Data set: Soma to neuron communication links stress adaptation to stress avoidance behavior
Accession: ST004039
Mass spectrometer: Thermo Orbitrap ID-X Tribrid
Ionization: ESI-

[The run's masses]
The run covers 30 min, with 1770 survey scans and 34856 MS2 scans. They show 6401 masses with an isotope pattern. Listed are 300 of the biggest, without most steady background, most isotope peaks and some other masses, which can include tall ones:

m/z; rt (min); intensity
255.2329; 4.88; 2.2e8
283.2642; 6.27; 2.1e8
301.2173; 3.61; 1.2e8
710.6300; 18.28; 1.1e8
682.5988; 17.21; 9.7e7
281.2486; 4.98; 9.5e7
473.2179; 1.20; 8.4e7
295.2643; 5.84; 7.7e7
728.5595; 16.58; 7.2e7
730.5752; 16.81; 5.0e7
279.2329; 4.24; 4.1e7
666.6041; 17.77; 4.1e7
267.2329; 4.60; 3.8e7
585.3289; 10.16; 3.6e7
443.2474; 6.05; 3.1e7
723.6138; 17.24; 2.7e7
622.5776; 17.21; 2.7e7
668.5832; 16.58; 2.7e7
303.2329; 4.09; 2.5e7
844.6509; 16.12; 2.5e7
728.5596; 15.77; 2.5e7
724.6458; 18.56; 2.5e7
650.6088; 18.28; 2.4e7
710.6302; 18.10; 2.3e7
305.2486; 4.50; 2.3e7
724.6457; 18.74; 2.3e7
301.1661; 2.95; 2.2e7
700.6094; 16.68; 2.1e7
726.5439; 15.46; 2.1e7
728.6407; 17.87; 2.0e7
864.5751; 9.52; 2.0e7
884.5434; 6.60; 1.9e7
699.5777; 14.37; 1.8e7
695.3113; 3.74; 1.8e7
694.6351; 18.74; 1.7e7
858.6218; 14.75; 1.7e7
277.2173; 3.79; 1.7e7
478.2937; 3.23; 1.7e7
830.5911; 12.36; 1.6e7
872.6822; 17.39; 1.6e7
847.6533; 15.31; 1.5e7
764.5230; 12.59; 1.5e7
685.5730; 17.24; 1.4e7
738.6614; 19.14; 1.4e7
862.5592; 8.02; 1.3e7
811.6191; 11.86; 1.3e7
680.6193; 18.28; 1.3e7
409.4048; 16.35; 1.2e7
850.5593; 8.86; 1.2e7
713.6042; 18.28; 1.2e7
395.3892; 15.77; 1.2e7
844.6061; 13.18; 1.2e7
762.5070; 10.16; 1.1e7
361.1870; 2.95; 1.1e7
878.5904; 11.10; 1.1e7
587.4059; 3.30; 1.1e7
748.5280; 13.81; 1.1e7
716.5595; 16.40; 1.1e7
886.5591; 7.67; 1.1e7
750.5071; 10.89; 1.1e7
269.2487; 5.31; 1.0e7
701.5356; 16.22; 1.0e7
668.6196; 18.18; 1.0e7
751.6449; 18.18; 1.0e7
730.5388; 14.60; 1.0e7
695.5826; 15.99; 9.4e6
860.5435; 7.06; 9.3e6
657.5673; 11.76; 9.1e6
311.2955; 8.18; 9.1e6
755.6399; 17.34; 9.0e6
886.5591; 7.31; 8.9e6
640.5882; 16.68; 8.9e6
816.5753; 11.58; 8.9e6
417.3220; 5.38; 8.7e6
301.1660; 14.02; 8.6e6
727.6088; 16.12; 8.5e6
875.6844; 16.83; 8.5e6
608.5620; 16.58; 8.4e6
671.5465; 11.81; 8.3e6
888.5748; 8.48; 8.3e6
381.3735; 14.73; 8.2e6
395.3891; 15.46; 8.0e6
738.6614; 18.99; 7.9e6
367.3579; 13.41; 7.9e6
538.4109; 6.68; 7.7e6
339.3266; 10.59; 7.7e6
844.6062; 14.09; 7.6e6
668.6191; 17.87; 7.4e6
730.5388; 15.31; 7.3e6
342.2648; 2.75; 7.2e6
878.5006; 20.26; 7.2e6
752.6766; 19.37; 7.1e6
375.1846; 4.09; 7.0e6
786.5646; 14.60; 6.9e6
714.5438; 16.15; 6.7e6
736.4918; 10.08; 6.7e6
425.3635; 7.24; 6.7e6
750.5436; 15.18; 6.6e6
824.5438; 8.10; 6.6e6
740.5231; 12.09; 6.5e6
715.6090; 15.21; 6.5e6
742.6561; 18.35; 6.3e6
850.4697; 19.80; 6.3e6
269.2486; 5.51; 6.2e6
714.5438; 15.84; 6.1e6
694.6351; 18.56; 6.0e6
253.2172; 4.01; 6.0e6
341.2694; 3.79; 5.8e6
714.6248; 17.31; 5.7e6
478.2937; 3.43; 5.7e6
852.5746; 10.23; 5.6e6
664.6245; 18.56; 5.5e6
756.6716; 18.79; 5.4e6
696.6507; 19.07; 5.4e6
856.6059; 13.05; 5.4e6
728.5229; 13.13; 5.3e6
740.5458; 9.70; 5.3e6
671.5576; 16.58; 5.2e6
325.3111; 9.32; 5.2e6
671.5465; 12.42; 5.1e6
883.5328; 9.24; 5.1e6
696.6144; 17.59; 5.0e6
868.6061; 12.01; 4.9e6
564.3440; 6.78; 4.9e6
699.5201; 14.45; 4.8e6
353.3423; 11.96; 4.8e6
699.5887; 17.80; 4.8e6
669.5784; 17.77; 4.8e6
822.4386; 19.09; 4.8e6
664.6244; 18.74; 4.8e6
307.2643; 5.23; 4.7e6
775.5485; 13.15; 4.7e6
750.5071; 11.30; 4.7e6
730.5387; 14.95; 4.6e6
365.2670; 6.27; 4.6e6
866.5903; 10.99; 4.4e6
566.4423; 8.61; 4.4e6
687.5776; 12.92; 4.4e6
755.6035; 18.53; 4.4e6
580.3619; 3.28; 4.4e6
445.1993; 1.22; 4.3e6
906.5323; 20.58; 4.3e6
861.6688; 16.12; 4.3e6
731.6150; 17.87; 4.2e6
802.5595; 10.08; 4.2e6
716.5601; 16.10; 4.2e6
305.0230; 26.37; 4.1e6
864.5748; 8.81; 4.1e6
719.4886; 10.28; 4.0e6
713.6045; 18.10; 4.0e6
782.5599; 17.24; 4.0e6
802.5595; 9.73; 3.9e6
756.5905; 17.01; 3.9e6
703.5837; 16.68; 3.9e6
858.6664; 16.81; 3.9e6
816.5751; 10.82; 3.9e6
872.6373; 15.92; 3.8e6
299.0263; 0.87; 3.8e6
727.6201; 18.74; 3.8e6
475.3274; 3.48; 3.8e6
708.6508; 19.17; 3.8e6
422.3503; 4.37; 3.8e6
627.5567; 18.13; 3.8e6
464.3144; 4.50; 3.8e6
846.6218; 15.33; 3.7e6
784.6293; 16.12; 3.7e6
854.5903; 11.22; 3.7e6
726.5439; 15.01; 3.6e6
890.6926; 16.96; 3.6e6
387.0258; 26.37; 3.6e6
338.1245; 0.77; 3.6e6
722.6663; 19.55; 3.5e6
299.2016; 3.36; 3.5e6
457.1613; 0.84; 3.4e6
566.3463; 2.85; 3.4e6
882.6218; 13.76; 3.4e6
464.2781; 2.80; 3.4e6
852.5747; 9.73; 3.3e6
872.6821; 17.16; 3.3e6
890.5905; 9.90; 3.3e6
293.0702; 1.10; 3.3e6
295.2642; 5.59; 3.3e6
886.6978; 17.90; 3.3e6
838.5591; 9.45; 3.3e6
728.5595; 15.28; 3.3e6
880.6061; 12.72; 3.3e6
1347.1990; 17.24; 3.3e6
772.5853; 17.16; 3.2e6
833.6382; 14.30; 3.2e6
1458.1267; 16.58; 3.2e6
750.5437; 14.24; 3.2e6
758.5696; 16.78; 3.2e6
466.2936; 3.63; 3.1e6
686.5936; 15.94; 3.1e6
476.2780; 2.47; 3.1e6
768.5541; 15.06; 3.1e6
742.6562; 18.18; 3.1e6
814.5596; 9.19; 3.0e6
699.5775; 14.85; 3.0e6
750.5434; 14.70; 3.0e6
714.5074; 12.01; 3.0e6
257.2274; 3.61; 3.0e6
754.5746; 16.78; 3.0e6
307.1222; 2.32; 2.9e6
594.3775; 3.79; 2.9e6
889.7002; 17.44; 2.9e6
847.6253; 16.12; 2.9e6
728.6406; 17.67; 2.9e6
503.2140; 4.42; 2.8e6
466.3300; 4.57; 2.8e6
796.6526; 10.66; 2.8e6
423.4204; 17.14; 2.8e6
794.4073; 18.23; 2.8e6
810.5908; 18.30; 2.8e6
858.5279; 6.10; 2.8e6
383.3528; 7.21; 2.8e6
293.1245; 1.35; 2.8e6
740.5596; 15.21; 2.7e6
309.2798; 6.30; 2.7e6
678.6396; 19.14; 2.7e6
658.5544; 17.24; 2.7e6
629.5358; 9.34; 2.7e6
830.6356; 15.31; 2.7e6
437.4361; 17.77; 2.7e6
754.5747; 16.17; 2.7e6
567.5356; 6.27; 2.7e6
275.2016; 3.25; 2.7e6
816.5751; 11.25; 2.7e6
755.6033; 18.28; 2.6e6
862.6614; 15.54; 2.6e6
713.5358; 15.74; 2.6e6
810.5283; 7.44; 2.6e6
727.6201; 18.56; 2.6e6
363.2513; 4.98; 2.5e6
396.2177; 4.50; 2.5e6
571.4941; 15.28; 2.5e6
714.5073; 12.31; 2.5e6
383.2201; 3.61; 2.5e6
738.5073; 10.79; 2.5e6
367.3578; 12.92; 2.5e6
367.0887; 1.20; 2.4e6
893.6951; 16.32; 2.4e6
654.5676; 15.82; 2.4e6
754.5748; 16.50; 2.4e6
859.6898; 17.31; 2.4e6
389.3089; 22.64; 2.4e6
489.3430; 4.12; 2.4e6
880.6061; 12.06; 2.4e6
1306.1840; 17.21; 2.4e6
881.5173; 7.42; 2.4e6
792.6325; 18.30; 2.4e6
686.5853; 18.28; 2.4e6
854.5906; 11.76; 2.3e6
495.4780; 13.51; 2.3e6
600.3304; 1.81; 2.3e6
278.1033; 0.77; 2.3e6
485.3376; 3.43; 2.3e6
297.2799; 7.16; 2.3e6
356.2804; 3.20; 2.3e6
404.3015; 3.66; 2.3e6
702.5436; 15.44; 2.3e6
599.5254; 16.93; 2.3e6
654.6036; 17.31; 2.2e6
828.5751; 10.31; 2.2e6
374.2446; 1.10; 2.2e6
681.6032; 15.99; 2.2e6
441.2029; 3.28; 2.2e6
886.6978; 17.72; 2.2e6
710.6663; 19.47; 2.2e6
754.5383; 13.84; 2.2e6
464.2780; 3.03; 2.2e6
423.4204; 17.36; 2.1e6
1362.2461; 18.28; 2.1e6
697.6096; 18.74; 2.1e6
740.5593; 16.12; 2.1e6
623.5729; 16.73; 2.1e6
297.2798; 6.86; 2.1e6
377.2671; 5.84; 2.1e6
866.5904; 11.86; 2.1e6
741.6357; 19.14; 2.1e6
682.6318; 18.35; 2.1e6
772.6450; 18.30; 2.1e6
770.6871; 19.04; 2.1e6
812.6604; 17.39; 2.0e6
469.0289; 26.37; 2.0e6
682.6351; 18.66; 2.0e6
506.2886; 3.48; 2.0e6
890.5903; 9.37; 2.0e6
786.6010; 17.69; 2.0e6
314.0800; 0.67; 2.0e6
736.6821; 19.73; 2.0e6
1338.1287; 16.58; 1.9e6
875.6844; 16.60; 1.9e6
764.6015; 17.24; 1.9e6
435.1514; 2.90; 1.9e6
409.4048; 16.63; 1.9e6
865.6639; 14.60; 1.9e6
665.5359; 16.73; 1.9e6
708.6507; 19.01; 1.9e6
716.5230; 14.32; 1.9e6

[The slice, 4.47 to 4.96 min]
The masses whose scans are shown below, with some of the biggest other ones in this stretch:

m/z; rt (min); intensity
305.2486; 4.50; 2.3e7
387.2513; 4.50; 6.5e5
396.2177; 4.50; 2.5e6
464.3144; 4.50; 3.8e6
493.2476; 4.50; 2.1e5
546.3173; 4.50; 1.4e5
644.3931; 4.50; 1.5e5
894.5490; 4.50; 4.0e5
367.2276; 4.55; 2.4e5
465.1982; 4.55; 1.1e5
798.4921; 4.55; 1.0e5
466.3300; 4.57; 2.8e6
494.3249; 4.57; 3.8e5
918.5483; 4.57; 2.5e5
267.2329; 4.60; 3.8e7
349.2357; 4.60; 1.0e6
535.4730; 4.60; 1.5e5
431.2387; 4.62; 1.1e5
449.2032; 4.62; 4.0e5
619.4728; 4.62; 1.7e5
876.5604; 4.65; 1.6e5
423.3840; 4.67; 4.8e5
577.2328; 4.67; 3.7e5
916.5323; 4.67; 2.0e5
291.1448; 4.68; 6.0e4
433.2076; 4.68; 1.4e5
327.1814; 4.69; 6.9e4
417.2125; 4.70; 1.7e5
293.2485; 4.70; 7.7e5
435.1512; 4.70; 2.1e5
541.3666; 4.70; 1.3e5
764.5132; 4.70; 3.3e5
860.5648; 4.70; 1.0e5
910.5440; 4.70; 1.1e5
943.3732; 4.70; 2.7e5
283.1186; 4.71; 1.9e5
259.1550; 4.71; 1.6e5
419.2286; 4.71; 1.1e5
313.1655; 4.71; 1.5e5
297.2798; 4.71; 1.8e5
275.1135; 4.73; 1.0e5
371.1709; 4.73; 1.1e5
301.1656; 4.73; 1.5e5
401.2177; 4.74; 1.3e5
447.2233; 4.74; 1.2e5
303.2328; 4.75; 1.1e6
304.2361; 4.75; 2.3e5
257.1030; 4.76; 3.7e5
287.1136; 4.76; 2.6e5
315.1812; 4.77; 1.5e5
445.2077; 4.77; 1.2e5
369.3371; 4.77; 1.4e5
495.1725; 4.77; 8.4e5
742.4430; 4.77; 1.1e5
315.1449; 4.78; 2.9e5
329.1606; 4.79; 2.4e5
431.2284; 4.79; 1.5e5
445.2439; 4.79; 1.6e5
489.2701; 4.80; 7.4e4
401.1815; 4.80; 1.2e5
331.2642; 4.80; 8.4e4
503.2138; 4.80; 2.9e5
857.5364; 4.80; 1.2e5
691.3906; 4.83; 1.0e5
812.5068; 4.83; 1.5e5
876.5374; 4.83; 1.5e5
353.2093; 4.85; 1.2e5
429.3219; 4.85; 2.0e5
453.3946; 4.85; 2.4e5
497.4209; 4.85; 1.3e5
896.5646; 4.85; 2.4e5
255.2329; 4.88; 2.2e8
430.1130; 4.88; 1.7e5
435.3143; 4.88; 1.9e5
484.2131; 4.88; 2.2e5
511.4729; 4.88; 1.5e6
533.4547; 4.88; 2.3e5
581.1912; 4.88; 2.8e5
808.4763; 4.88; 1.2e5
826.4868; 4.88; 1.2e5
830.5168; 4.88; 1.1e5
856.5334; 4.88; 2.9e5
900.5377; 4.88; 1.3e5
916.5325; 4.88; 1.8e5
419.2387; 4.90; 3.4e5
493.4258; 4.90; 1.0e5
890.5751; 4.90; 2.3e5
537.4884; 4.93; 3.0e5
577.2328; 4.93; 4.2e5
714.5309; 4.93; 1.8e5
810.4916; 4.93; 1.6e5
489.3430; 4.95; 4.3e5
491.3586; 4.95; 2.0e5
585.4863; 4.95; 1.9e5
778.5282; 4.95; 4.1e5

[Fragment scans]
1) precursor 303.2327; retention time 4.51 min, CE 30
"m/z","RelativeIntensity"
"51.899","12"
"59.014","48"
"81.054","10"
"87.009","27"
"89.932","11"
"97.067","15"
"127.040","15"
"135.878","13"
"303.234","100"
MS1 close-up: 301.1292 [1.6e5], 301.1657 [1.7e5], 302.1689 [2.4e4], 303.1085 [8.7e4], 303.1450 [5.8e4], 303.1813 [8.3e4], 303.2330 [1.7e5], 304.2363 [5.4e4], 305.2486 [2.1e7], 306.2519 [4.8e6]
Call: Ion C20H31O2-, likely [M-H]- of C20H32O2; structure open. The spectrum may be mixed.

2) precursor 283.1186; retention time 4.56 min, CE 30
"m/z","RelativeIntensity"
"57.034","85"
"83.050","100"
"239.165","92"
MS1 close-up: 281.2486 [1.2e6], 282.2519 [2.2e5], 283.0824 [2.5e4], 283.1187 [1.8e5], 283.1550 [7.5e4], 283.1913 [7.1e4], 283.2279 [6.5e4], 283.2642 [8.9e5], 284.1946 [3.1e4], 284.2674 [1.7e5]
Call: Ion formula C14H19O6-; adduct and structure open.
Assigned peaks:
- 57.034 C3H5O-
- 83.050 C5H7O-

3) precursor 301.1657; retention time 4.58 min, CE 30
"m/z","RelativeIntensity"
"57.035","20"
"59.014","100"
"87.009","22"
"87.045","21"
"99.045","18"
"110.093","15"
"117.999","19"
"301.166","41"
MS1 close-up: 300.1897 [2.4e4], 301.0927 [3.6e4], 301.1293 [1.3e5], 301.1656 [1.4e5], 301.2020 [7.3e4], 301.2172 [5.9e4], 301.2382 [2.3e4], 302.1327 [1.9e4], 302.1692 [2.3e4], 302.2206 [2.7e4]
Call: Ion formula C15H25O6-; adduct and structure open.
Assigned peaks:
- 57.035 C3H5O-
- 59.014 C2H3O2-
- 87.009 C3H3O3-
- 87.045 C4H7O2-
- 99.045 C5H7O2-
- 301.166 C15H25O6- (precursor)

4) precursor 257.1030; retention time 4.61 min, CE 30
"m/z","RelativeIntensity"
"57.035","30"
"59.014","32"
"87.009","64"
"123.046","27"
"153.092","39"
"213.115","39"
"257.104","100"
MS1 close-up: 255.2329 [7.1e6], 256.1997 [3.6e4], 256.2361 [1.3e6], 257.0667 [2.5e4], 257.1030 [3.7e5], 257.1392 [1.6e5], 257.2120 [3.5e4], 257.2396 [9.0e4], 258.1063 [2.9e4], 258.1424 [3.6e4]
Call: Ion formula C12H17O6-; adduct and structure open.
Assigned peaks:
- 57.035 C3H5O-
- 59.014 C2H3O2-
- 87.009 C3H3O3-
- 153.092 C9H13O2-
- 257.104 C12H17O6- (precursor)

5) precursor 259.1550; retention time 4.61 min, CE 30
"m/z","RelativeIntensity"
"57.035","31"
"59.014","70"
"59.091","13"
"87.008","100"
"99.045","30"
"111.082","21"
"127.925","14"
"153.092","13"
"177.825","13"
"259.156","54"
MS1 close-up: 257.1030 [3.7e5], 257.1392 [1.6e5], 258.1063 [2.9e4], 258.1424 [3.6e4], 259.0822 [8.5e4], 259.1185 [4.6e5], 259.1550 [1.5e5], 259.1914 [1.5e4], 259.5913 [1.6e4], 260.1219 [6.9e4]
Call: Ion formula C13H23O5-; adduct and structure open.
Assigned peaks:
- 57.035 C3H5O-
- 59.014 C2H3O2-
- 87.008 C3H3O3-
- 99.045 C5H7O2-
- 111.082 C7H11O-
- 153.092 C9H13O2-
- 259.156 C13H23O5- (precursor)

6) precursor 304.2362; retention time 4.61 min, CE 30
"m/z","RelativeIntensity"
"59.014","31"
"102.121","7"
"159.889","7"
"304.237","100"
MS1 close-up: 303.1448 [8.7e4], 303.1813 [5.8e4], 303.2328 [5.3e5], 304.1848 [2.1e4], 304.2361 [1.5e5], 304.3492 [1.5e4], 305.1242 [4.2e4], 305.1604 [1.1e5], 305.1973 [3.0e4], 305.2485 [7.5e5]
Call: Ion formula C20H31O2-; adduct and structure open. The selected precursor is its M+1 isotope peak.

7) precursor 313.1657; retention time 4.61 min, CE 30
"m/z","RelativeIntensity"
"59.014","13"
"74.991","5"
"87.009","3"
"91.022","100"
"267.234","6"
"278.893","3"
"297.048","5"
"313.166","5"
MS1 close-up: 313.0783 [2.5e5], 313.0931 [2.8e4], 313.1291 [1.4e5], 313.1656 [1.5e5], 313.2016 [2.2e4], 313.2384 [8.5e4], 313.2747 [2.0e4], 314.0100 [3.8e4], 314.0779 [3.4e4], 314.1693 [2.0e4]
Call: Best ion formula, uncertain: C16H25O6-. A better scan would help confirm this. Some main peaks are unassigned, so the spectrum may be mixed. The spectrum may be mixed.

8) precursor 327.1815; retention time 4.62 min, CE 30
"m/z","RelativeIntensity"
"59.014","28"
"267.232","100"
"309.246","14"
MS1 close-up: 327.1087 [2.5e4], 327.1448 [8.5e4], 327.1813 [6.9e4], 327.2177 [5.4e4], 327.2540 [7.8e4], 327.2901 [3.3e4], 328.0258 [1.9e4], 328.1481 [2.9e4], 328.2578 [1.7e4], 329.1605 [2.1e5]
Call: Best ion formula, uncertain: C17H27O6-. A better scan would help confirm this. Some main peaks are unassigned, so the spectrum may be mixed. The spectrum may be mixed.

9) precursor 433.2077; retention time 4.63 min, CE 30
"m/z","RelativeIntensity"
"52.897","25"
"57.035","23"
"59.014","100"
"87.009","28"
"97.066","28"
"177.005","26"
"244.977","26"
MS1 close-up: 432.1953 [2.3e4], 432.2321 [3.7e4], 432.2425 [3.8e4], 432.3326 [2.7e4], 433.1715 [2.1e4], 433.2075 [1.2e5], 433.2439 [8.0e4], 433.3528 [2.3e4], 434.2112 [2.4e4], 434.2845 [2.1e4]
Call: Ion formula C20H33O10-; adduct and structure open. A better scan would help confirm this.
Assigned peaks:
- 57.035 C3H5O-
- 59.014 C2H3O2-
- 87.009 C3H3O3-
- 97.066 C6H9O-

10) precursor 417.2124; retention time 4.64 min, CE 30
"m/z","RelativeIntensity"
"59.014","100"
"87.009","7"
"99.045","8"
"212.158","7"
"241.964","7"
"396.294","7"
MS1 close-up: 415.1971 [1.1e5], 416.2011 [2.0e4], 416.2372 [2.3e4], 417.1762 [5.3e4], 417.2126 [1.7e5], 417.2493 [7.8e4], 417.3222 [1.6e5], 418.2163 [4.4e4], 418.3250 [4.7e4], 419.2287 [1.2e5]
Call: Ion formula C20H33O9-; adduct and structure open.
Assigned peaks:
- 59.014 C2H3O2-
- 87.009 C3H3O3-
- 99.045 C5H7O2-

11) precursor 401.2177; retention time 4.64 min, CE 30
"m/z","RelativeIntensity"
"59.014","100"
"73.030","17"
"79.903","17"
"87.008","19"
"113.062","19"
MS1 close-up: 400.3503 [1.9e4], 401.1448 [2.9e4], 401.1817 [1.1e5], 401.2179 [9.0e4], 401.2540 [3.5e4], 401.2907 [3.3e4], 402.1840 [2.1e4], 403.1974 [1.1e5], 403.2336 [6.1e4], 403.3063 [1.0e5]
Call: Ion formula C20H33O8-; adduct and structure open.
Assigned peaks:
- 59.014 C2H3O2-
- 73.030 C3H5O2-
- 87.008 C3H3O3-

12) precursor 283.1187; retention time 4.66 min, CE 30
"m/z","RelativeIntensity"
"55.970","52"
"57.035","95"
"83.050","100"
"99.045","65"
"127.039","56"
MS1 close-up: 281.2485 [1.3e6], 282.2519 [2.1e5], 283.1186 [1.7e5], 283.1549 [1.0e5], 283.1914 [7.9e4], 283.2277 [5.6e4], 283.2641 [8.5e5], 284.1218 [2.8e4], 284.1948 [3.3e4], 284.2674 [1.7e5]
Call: Best ion formula, uncertain: C14H19O6-. The spectrum may be mixed.
Assigned peaks:
- 57.035 C3H5O-
- 83.050 C5H7O-
- 99.045 C5H7O2-
- 127.039 C6H7O3-

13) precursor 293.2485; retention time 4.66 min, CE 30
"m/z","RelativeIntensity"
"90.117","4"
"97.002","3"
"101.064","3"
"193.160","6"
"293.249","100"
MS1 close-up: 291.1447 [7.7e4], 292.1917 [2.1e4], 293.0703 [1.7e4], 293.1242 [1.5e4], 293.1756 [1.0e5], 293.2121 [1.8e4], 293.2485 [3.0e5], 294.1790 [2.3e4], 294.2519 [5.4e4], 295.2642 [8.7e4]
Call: Best ion formula, uncertain: C19H33O2-.

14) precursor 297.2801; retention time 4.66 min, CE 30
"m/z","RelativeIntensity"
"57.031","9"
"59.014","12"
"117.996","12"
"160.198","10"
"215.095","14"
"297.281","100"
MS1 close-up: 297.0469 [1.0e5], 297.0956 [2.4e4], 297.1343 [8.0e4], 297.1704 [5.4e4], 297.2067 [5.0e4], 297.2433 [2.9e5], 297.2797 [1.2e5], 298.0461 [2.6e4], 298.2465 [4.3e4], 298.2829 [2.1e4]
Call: Best ion formula, uncertain: C19H37O2-. A better scan would help confirm this. The spectrum may be mixed.

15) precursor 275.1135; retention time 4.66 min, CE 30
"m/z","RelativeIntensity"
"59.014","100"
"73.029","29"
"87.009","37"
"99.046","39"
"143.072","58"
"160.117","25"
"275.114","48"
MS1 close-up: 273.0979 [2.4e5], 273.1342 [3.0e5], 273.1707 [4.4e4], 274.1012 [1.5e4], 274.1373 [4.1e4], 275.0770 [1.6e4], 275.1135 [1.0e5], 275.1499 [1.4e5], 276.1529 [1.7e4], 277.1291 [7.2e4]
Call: Best ion formula, uncertain: C12H19O7-. The spectrum may be mixed.
Assigned peaks:
- 59.014 C2H3O2-
- 73.029 C3H5O2-
- 87.009 C3H3O3-
- 99.046 C5H7O2-
- 143.072 C7H11O3-
- 275.114 C12H19O7- (precursor)

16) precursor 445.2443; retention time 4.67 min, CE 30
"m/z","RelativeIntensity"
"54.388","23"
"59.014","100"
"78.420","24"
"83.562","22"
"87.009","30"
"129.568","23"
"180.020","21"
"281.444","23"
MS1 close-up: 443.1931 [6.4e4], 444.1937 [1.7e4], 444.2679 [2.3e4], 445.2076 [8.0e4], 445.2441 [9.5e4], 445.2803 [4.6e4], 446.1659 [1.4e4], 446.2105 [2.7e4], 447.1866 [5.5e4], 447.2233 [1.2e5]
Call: Best ion formula, uncertain: C22H37O9-. A better scan would help confirm this. Some main peaks are unassigned, so the spectrum may be mixed. The spectrum may be mixed.

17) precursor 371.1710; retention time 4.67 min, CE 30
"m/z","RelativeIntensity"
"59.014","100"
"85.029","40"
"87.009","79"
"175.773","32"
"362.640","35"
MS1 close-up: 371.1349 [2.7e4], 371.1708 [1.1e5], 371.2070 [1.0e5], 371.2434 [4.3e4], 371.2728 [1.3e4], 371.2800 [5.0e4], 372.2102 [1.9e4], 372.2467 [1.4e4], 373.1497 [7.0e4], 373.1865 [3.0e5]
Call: Ion formula C18H27O8-; adduct and structure open. The spectrum may be mixed.
Assigned peaks:
- 59.014 C2H3O2-
- 85.029 C4H5O2-
- 87.009 C3H3O3-

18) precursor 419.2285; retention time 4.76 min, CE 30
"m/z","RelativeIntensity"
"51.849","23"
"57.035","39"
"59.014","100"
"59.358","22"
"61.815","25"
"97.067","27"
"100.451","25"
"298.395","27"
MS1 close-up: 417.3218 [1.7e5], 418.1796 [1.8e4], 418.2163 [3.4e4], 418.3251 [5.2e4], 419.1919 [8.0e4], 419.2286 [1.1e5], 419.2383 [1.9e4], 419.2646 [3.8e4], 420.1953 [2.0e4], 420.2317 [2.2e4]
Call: Ion formula C20H35O9-; adduct and structure open. A better scan would help confirm this. The spectrum may be mixed.
Assigned peaks:
- 57.035 C3H5O-
- 59.014 C2H3O2-
- 97.067 C6H9O-

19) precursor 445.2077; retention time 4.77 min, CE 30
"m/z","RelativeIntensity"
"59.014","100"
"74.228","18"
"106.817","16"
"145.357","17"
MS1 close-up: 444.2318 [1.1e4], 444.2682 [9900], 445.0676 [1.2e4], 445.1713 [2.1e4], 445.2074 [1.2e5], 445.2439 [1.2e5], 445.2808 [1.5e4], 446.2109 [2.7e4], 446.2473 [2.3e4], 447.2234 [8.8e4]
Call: Best ion formula, uncertain: C21H33O10-. A better scan would help confirm this. The spectrum may be mixed.
Assigned peaks:
- 59.014 C2H3O2-

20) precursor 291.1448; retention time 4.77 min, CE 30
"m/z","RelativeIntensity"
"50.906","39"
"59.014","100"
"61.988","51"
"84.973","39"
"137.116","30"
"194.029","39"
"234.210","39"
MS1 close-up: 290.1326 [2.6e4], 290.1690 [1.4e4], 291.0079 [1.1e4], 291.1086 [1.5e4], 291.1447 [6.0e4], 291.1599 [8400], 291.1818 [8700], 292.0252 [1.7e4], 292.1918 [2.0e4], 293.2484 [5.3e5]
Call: Ion formula C13H23O7-; adduct and structure open. This ion alone may not settle the call. Some main peaks are unassigned, so the spectrum may be mixed.

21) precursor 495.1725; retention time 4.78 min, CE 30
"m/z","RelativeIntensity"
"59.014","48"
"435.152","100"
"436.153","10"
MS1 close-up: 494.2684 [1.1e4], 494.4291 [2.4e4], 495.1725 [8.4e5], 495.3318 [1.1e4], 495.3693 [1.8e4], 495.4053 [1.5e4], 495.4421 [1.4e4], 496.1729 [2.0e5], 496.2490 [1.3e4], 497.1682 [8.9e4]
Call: Ranked ion formulas (unconfirmed): C20H31O14- 0.46; C21H27N4O10- 0.45. Losses from the precursor: C2H4O2 to 435.152.

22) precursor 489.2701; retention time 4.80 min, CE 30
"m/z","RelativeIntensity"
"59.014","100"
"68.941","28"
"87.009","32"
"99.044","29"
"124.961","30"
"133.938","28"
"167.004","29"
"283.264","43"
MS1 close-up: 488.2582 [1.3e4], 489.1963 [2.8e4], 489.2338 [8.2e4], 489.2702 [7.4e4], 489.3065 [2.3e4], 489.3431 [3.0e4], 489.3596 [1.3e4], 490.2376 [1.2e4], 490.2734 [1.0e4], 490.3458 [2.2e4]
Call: Best ion formula, uncertain: C24H41O10-. This ion alone may not settle the call. The spectrum may be mixed.
Assigned peaks:
- 59.014 C2H3O2-
- 87.009 C3H3O3-
- 99.044 C5H7O2-
- 283.264 C18H35O2-

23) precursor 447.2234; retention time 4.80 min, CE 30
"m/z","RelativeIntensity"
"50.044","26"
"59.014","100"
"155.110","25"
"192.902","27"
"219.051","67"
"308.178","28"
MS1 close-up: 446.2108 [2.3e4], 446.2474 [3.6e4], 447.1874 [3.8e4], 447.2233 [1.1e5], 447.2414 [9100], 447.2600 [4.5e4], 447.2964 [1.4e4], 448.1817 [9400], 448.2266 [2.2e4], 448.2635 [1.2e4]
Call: Best ion formula, uncertain: C21H35O10-.
Assigned peaks:
- 59.014 C2H3O2-
- 219.051 C8H11O7-

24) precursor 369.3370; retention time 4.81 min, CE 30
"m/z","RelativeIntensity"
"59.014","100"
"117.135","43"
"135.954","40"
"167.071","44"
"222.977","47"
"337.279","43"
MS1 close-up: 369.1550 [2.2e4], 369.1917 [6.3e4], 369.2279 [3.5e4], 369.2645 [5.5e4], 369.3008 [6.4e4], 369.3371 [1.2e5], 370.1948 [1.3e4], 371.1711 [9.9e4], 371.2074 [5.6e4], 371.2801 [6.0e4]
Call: Ion formula C23H45O3-; adduct and structure open. A better scan would help confirm this. The spectrum may be mixed.

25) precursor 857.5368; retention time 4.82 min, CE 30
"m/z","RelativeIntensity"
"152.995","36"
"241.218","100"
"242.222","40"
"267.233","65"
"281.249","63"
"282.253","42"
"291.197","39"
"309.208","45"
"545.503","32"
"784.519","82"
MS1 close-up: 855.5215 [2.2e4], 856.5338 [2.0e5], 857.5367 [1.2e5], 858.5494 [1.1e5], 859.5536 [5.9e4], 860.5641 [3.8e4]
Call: Best ion formula, uncertain: C45H79NO12P-. The selected precursor is its M+1 isotope peak.

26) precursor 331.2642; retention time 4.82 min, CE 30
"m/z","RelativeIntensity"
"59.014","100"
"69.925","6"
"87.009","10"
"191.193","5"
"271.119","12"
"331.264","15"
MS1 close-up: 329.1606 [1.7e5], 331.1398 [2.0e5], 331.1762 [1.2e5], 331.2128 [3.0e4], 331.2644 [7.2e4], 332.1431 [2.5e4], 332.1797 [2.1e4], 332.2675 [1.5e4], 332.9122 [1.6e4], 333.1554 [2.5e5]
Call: Ranked ion formulas (unconfirmed): C22H35O2- 0.46. The spectrum may be mixed.

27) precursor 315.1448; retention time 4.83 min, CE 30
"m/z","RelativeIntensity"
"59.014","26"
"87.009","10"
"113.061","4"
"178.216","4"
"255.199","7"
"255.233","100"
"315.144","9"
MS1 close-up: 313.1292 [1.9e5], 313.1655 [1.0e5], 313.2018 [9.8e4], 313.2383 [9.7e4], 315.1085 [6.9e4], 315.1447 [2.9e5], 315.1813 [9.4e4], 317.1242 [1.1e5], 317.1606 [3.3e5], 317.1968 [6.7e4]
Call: Ion formula C15H23O7-; adduct and structure open. This ion alone may not settle the call. Some main peaks are unassigned, so the spectrum may be mixed.

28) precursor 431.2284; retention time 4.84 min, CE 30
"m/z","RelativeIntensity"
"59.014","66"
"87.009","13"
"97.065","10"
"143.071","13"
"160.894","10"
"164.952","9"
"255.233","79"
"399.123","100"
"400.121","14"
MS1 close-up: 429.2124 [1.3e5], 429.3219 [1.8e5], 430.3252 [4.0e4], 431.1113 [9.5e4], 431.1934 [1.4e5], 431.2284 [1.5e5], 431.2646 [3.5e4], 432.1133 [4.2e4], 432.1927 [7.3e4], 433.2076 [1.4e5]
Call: Best ion formula, uncertain: C21H35O9-. A better scan would help confirm this. The spectrum may be mixed.
Assigned peaks:
- 59.014 C2H3O2-
- 87.009 C3H3O3-
- 97.065 C6H9O-
- 143.071 C7H11O3-
- 255.233 C16H31O2-

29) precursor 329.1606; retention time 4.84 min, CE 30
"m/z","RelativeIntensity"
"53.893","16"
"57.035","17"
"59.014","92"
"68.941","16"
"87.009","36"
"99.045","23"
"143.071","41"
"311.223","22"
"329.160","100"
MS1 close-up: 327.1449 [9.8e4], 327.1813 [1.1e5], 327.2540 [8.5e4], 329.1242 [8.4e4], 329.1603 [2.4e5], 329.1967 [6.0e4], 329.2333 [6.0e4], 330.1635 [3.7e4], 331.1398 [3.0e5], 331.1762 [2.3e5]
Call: Best ion formula, uncertain: C16H25O7-.
Assigned peaks:
- 57.035 C3H5O-
- 59.014 C2H3O2-
- 87.009 C3H3O3-
- 99.045 C5H7O2-
- 143.071 C7H11O3-
- 329.160 C16H25O7- (precursor)

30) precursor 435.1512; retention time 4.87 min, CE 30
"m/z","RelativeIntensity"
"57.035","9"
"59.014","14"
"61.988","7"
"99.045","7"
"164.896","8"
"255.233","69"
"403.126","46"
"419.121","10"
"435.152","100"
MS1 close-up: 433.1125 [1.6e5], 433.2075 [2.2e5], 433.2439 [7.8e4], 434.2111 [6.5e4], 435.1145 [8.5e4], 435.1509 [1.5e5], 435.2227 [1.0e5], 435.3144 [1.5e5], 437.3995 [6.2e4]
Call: Ranked ion formulas (unconfirmed): C19H31O7S2- 0.09. Losses from the precursor: CH4O to 403.126. The spectrum may be mixed.

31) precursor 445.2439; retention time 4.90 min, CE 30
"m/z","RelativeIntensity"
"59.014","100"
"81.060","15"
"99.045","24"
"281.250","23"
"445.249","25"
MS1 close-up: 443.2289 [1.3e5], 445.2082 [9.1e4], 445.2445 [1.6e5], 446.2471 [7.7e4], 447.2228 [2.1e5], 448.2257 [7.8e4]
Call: Best ion formula, uncertain: C22H37O9-. A better scan would help confirm this.
Assigned peaks:
- 59.014 C2H3O2-
- 99.045 C5H7O2-
- 445.249 C22H37O9- (precursor)

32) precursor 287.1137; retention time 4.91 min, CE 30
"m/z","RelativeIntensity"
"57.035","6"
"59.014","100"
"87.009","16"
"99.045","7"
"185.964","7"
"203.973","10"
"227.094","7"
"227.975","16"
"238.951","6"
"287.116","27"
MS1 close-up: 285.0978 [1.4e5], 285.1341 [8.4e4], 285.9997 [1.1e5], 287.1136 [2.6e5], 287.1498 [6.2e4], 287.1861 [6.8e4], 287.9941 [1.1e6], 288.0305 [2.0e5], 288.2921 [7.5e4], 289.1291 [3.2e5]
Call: Best ion formula, uncertain: C13H19O7-.
Assigned peaks:
- 57.035 C3H5O-
- 59.014 C2H3O2-
- 87.009 C3H3O3-
- 99.045 C5H7O2-
- 287.116 C13H19O7- (precursor)

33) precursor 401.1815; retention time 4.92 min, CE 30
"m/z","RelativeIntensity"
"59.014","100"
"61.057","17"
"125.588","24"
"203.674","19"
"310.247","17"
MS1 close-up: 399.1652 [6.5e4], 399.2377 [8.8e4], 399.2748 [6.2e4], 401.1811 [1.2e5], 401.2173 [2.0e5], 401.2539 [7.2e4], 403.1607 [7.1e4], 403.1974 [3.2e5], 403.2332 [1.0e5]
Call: Best ion formula, uncertain: C19H29O9-. The spectrum may be mixed.
Assigned peaks:
- 59.014 C2H3O2-

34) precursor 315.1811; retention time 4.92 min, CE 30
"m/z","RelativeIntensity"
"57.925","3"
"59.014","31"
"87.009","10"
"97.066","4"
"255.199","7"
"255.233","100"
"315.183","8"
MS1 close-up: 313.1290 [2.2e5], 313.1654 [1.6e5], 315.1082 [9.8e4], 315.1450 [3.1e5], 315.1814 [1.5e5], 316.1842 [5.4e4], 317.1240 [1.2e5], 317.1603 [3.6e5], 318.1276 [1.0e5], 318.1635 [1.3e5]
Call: Best ion formula, uncertain: C16H27O6-. A better scan would help confirm this. Some main peaks are unassigned, so the spectrum may be mixed. The spectrum may be mixed.

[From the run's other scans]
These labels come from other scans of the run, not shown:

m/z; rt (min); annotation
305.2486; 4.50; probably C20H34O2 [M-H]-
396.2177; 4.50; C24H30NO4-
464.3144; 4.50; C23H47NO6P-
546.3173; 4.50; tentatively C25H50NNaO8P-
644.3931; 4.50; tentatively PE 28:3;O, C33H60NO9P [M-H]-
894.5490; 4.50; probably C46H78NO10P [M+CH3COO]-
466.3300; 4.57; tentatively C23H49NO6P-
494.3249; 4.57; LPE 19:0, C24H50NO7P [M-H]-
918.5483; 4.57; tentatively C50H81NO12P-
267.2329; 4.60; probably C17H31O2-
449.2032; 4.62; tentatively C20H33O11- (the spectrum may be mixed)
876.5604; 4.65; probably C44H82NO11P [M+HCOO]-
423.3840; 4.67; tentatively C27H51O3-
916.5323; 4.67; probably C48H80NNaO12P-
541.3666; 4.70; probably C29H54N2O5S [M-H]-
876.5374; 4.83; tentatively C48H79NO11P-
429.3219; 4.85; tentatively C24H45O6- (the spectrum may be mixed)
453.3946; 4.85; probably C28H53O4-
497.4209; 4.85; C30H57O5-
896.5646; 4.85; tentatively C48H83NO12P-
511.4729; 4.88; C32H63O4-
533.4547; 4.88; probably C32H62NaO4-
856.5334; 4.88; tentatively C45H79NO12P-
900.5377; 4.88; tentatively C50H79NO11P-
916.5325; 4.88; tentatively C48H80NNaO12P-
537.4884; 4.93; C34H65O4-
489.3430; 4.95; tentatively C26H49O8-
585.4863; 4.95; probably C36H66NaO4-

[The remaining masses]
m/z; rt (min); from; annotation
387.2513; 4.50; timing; probably [M-H+CH3COONa]- of the molecule that gives 305.2486 (C20H34O2)
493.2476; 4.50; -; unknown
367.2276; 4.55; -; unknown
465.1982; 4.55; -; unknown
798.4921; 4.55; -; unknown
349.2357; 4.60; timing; probably [M-H+CH3COONa]- of the molecule that gives 267.2329 (C17H32O2)
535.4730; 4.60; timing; probably [2M-H]- of the molecule that gives 267.2329 (C17H32O2)
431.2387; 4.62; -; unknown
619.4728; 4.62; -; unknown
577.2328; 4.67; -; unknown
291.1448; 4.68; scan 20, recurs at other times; probably C13H23O7- (the spectrum may be mixed) (perhaps background, or a peak's tail)
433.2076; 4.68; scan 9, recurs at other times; probably C20H33O10- (perhaps background, or a peak's tail)
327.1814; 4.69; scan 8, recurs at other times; tentatively C17H27O6- (the spectrum may be mixed) (perhaps background, or a peak's tail)
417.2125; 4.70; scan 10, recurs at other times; C20H33O9- (perhaps background, or a peak's tail)
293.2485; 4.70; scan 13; tentatively C19H33O2-
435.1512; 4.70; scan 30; unknown
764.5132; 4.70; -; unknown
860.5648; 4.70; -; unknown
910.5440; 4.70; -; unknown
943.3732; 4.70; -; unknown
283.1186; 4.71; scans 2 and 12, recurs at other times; C14H19O6- (perhaps background, or a peak's tail)
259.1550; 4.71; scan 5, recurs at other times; C13H23O5- (perhaps background, or a peak's tail)
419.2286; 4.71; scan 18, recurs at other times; probably C20H35O9- (the spectrum may be mixed) (perhaps background, or a peak's tail)
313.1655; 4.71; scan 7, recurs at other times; tentatively C16H25O6- (the spectrum may be mixed) (perhaps background, or a peak's tail)
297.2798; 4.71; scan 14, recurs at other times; tentatively C19H37O2- (the spectrum may be mixed) (perhaps background, or a peak's tail)
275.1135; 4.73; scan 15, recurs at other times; tentatively C12H19O7- (the spectrum may be mixed) (perhaps background, or a peak's tail)
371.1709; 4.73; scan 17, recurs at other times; C18H27O8- (the spectrum may be mixed) (perhaps background, or a peak's tail)
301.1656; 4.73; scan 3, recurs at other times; C15H25O6- (perhaps background, or a peak's tail)
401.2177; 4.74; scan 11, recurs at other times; C20H33O8- (perhaps background, or a peak's tail)
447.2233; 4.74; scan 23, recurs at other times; tentatively C21H35O10- (perhaps background, or a peak's tail)
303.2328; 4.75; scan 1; probably C20H32O2 [M-H]- (the spectrum may be mixed)
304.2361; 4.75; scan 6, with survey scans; probably an isotope peak of 303.2328
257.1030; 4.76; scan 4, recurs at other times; C12H17O6- (perhaps background, or a peak's tail)
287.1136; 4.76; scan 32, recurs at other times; tentatively C13H19O7- (perhaps background, or a peak's tail)
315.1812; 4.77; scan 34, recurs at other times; tentatively C16H27O6- (the spectrum may be mixed) (perhaps background, or a peak's tail)
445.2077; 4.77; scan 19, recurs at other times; tentatively C21H33O10- (the spectrum may be mixed) (perhaps background, or a peak's tail)
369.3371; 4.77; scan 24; probably C23H45O3- (the spectrum may be mixed)
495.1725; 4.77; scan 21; unknown
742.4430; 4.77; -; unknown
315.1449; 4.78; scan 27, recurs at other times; probably C15H23O7- (the spectrum may be mixed) (perhaps background, or a peak's tail)
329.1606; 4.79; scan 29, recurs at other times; tentatively C16H25O7- (perhaps background, or a peak's tail)
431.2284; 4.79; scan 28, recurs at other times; tentatively C21H35O9- (the spectrum may be mixed) (perhaps background, or a peak's tail)
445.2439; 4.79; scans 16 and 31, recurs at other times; tentatively C22H37O9- (the spectrum may be mixed) (perhaps background, or a peak's tail)
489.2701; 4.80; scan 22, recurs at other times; tentatively C24H41O10- (the spectrum may be mixed) (perhaps background, or a peak's tail)
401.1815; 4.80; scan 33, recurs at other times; tentatively C19H29O9- (the spectrum may be mixed) (perhaps background, or a peak's tail)
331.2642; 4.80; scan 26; unknown
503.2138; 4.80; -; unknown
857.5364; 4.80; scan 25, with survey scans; probably an isotope peak of 856.5334
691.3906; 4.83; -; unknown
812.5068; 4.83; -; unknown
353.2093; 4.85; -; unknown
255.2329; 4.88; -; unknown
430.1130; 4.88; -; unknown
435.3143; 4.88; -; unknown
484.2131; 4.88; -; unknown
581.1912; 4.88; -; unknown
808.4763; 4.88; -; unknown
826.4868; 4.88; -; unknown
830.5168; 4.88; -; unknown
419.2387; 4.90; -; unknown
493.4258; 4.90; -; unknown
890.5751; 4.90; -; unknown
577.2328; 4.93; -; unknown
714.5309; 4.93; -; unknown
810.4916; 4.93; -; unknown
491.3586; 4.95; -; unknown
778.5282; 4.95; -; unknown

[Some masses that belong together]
- At 4.50 min, 2 masses probably come from one molecule, C20H34O2: 305.2486 [M-H]- and 387.2513 [M-H+CH3COONa]-.
- At 4.60 min, 3 masses probably come from one molecule, C17H32O2: 267.2329 [M-H]-, 349.2357 [M-H+CH3COONa]- and 535.4730 [2M-H]-.